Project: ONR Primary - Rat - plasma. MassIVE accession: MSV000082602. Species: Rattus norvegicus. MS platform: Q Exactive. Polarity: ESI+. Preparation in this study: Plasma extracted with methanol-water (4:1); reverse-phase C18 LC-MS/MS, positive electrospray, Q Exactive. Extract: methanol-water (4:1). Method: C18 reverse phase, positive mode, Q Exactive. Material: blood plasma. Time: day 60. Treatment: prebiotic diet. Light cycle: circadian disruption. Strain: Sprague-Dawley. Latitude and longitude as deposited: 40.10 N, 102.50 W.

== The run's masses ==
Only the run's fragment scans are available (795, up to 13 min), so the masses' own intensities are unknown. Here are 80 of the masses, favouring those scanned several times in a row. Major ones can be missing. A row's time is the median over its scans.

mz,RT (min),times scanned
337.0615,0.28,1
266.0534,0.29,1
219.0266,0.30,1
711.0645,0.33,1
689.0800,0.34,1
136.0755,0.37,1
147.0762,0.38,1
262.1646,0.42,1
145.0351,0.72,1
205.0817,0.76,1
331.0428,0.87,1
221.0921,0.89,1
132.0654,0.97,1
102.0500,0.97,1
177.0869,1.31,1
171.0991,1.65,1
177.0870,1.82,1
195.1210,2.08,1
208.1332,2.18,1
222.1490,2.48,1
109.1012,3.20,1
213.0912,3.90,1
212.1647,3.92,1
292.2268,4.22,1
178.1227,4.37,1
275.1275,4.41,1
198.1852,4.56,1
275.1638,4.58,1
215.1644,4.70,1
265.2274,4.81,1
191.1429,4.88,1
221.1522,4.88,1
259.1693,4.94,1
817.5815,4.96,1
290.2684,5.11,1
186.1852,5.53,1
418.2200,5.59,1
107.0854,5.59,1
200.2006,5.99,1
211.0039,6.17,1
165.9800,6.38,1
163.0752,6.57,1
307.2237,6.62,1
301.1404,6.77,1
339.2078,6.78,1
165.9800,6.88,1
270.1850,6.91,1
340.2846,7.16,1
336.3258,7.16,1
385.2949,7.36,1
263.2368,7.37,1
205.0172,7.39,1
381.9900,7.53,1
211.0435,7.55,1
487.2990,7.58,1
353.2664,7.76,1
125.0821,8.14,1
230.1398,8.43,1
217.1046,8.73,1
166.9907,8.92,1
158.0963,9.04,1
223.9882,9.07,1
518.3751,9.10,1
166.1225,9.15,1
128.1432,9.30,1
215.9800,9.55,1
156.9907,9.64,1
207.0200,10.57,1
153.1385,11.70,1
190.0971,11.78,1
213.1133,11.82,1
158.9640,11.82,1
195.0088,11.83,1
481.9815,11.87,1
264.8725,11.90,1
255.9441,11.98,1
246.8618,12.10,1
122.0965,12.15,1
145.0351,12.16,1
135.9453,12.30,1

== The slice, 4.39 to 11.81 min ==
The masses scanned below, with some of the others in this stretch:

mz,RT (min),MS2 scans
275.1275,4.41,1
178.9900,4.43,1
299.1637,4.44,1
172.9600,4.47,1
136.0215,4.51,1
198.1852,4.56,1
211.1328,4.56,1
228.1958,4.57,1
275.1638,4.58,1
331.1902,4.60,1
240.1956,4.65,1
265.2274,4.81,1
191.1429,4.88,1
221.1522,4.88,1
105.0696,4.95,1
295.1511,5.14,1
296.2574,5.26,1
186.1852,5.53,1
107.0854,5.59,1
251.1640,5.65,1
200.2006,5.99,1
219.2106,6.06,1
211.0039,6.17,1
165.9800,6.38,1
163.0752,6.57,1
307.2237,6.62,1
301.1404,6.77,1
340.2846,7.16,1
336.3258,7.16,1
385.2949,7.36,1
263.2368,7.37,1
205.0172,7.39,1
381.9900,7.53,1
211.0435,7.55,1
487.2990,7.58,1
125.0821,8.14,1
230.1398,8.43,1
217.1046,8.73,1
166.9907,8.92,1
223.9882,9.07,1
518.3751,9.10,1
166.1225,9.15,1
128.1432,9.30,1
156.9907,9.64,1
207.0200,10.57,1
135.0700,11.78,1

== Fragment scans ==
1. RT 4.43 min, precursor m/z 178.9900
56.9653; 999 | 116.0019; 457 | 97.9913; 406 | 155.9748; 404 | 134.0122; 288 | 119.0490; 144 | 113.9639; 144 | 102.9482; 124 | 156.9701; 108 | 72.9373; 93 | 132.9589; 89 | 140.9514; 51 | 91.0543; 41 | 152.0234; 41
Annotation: Reads as inorganic or metal-containing ion.

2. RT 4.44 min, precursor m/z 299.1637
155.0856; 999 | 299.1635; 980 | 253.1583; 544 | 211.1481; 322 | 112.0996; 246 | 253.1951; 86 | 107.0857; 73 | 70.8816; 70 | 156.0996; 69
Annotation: Ion formula C19H23O3+; adduct and structure open.
Peak assignments:
- 107.0857 C8H11+
- 155.0856 C12H11+
- 211.1481 C16H19+
- 253.1583 C18H21O+
- 299.1635 C19H23O3+ precursor

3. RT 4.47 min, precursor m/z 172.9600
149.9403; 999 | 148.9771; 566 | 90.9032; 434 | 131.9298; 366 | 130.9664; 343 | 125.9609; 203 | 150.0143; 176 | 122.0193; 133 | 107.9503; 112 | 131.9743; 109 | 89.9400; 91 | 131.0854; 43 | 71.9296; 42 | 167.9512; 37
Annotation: Reads as inorganic or metal-containing ion.

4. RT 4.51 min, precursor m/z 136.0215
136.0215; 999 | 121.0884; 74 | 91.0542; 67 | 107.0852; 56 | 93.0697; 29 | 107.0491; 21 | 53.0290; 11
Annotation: Best ion formula, uncertain: C7H6NS+.

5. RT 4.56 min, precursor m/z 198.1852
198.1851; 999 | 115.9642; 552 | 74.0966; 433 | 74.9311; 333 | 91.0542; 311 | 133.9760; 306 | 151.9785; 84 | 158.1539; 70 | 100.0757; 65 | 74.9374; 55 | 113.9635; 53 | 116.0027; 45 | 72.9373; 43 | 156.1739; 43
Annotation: Best ion formula, uncertain: C12H24NO+. This scan alone may not settle the call.

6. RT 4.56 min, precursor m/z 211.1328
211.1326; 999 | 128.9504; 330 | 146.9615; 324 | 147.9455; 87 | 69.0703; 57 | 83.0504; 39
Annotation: Best ion formula, uncertain: C12H19O3+. The call may need more than this one scan.

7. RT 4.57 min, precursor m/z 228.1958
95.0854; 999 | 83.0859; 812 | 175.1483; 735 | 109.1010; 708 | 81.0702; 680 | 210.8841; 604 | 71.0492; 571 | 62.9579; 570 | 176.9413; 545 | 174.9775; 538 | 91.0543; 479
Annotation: Ion formula C13H26NO2+; adduct and structure open.
Peak assignments:
- 71.0492 C4H7O+
- 81.0702 C6H9+
- 83.0859 C6H11+
- 91.0543 C7H7+
- 95.0854 C7H11+
- 109.1010 C8H13+
- 175.1483 C13H19+

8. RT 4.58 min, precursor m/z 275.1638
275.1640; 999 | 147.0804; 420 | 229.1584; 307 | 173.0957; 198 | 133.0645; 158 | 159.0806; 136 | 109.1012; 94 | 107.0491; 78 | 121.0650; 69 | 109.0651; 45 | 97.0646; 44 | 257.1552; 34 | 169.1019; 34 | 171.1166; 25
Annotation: [M+H]+ of C17H22O3; best candidate, uncertain: Podocarpic acid, CC1(C(=O)O)CCCC2(C)c3cc(O)ccc3CCC12.
Peak assignments:
- 97.0646 C6H9O+
- 107.0491 C7H7O+
- 109.0651 C7H9O+
- 109.1012 C8H13+
- 121.0650 C8H9O+
- 133.0645 C9H9O+
- 147.0804 C10H11O+
- 159.0806 C11H11O+
- 169.1019 C13H13+
- 171.1166 C13H15+
- 173.0957 C12H13O+
- 229.1584 C16H21O+
- 275.1640 C17H23O3+ precursor
Ranked candidates for C17H22O3 [M+H]+:
- Podocarpic acid, CC1(C(=O)O)CCCC2(C)c3cc(O)ccc3CCC12, p=64%
- 13-Hydroxy-8,11,13-podocarpatrien-18-oic acid, CC1(C(=O)O)CCCC2(C)c3ccc(O)cc3CCC12, p=9%
- CC12CCC(=O)C=C1CCC1C2=CCCC1(C)C(=O)O, p=7%
- something else, p=20%

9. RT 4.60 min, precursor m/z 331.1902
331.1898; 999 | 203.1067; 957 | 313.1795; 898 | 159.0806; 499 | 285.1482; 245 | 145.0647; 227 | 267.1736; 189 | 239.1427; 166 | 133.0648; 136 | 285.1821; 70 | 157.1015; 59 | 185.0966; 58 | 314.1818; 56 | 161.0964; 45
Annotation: Ion formula C20H27O4+; adduct and structure open.
Peak assignments:
- 133.0648 C9H9O+
- 145.0647 C10H9O+
- 157.1015 C12H13+
- 159.0806 C11H11O+
- 161.0964 C11H13O+
- 185.0966 C13H13O+
- 203.1067 C13H15O2+
- 239.1427 C17H19O+
- 267.1736 C19H23O+
- 285.1482 C18H21O3+
- 313.1795 C20H25O3+
- 331.1898 C20H27O4+ precursor

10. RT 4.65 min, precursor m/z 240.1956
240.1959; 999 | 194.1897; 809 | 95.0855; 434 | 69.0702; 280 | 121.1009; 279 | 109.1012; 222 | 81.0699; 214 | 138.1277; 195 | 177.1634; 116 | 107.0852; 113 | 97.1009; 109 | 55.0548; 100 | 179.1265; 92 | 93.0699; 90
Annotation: Ion formula C14H26NO2+; adduct and structure open.
Peak assignments:
- 55.0548 C4H7+
- 69.0702 C5H9+
- 81.0699 C6H9+
- 93.0699 C7H9+
- 95.0855 C7H11+
- 97.1009 C7H13+
- 107.0852 C8H11+
- 109.1012 C8H13+
- 121.1009 C9H13+
- 138.1277 C9H16N+
- 177.1634 C13H21+
- 194.1897 C13H24N+
- 240.1959 C14H26NO2+ precursor
Ranked candidates:
- 14-amino-14-oxotetradecanoic acid, NC(=O)CCCCCCCCCCCCC(=O)O as [M+H-H2O]+ (in silico), p=11%
- azacyclopentadecane-2,15-dione, O=C1CCCCCCCCCCCCC(=O)N1 as [M+H]+, p=9%
- 13-cyanotridecanoic acid, N#CCCCCCCCCCCCCC(=O)O as [M+H]+, p=5%
- something else, p=75%

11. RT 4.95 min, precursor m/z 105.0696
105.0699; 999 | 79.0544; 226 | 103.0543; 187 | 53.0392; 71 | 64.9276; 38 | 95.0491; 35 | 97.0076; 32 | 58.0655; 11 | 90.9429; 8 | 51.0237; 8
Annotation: Ion formula C8H9+; adduct and structure open.
Peak assignments:
- 53.0392 C4H5+
- 79.0544 C6H7+
- 105.0699 C8H9+ precursor

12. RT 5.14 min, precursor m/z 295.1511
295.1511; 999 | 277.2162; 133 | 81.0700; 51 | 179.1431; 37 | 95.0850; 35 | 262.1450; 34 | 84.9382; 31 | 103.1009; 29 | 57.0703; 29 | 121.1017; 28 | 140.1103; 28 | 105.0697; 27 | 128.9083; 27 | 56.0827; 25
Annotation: Small ions: 121.1017 C9H13+, 105.0697 C8H9+, 95.0850 C7H11+, 81.0700 C6H9+, 57.0703 C4H9+. No confident formula. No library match.

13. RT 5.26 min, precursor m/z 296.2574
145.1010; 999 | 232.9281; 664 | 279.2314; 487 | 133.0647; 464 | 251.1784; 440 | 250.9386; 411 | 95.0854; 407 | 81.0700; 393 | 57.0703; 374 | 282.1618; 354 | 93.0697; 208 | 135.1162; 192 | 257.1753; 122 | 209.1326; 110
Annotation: Best ion formula, uncertain: C18H34NO2+.
Peak assignments:
- 57.0703 C4H9+
- 81.0700 C6H9+
- 93.0697 C7H9+
- 95.0854 C7H11+
- 133.0647 C9H9O+
- 135.1162 C10H15+
- 145.1010 C11H13+
- 279.2314 C18H31O2+

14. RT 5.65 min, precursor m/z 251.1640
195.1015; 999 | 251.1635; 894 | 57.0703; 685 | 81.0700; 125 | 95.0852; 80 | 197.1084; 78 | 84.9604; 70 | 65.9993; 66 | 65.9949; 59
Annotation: [M+H]+ of C15H22O3; best candidate, uncertain: 3,5-Di-Tert-Butyl-4-Hydroxybenzoic Acid, CC(C)(C)c1cc(C(=O)O)cc(C(C)(C)C)c1O. Likely class: Benzene and substituted derivatives.
Peak assignments:
- 57.0703 C4H9+
- 81.0700 C6H9+
- 95.0852 C7H11+
- 195.1015 C11H15O3+
- 251.1635 C15H23O3+ precursor
Ranked candidates for C15H22O3 [M+H]+:
- 3,5-Di-Tert-Butyl-4-Hydroxybenzoic Acid, CC(C)(C)c1cc(C(=O)O)cc(C(C)(C)C)c1O, p=69%
- something else, p=31%

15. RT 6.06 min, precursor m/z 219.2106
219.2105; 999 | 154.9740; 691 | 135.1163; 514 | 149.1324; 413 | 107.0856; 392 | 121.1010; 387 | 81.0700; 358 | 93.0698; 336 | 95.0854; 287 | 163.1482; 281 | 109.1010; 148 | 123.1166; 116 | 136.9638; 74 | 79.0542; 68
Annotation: Ion formula C16H27+; adduct and structure open.
Peak assignments:
- 79.0542 C6H7+
- 81.0700 C6H9+
- 93.0698 C7H9+
- 95.0854 C7H11+
- 107.0856 C8H11+
- 109.1010 C8H13+
- 121.1010 C9H13+
- 123.1166 C9H15+
- 135.1163 C10H15+
- 149.1324 C11H17+
- 163.1482 C12H19+
- 219.2105 C16H27+ precursor

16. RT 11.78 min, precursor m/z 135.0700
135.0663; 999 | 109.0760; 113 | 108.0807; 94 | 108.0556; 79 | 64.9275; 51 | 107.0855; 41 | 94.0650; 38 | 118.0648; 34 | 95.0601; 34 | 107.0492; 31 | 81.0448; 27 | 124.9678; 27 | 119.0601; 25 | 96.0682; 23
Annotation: No confident formula. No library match.

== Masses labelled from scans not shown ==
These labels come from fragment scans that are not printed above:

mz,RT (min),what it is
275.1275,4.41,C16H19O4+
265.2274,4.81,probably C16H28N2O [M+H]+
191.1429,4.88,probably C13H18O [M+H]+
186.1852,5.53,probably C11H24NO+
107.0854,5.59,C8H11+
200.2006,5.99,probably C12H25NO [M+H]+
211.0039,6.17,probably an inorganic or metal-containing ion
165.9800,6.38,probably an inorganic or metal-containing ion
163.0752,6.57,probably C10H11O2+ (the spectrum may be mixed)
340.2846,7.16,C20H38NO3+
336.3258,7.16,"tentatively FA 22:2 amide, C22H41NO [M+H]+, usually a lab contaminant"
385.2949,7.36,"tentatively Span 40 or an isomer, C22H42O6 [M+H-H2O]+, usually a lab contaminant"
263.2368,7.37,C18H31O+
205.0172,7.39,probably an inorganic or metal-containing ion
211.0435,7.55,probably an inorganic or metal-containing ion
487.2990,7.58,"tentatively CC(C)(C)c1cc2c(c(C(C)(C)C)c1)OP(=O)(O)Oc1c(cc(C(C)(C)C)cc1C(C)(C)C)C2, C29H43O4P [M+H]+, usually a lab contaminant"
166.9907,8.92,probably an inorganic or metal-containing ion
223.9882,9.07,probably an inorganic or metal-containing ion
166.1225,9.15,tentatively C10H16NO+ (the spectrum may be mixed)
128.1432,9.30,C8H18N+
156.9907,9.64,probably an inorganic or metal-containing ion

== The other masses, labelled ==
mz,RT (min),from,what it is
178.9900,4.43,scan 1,probably an inorganic or metal-containing ion
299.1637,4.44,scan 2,C19H23O3+
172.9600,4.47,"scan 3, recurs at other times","probably an inorganic or metal-containing ion (perhaps background, or a peak's tail)"
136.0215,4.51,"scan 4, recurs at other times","tentatively C7H6NS+ (perhaps background, or a peak's tail)"
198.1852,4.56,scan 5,tentatively C12H24NO+
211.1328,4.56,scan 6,tentatively C12H19O3+
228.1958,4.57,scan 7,C13H26NO2+
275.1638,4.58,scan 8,"tentatively Podocarpic acid, C17H22O3 [M+H]+"
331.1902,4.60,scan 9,C20H27O4+
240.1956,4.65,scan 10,C14H26NO2+
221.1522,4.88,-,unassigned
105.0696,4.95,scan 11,C8H9+
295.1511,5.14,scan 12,unassigned
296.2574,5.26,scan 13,tentatively C18H34NO2+
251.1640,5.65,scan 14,"tentatively 3,5-Di-Tert-Butyl-4-Hydroxybenzoic Acid, C15H22O3 [M+H]+, usually a lab contaminant"
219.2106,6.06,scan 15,C16H27+
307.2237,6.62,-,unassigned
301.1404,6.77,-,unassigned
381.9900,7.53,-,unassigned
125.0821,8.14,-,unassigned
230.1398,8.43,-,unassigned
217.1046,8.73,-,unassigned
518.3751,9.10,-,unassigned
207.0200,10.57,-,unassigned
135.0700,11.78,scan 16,unassigned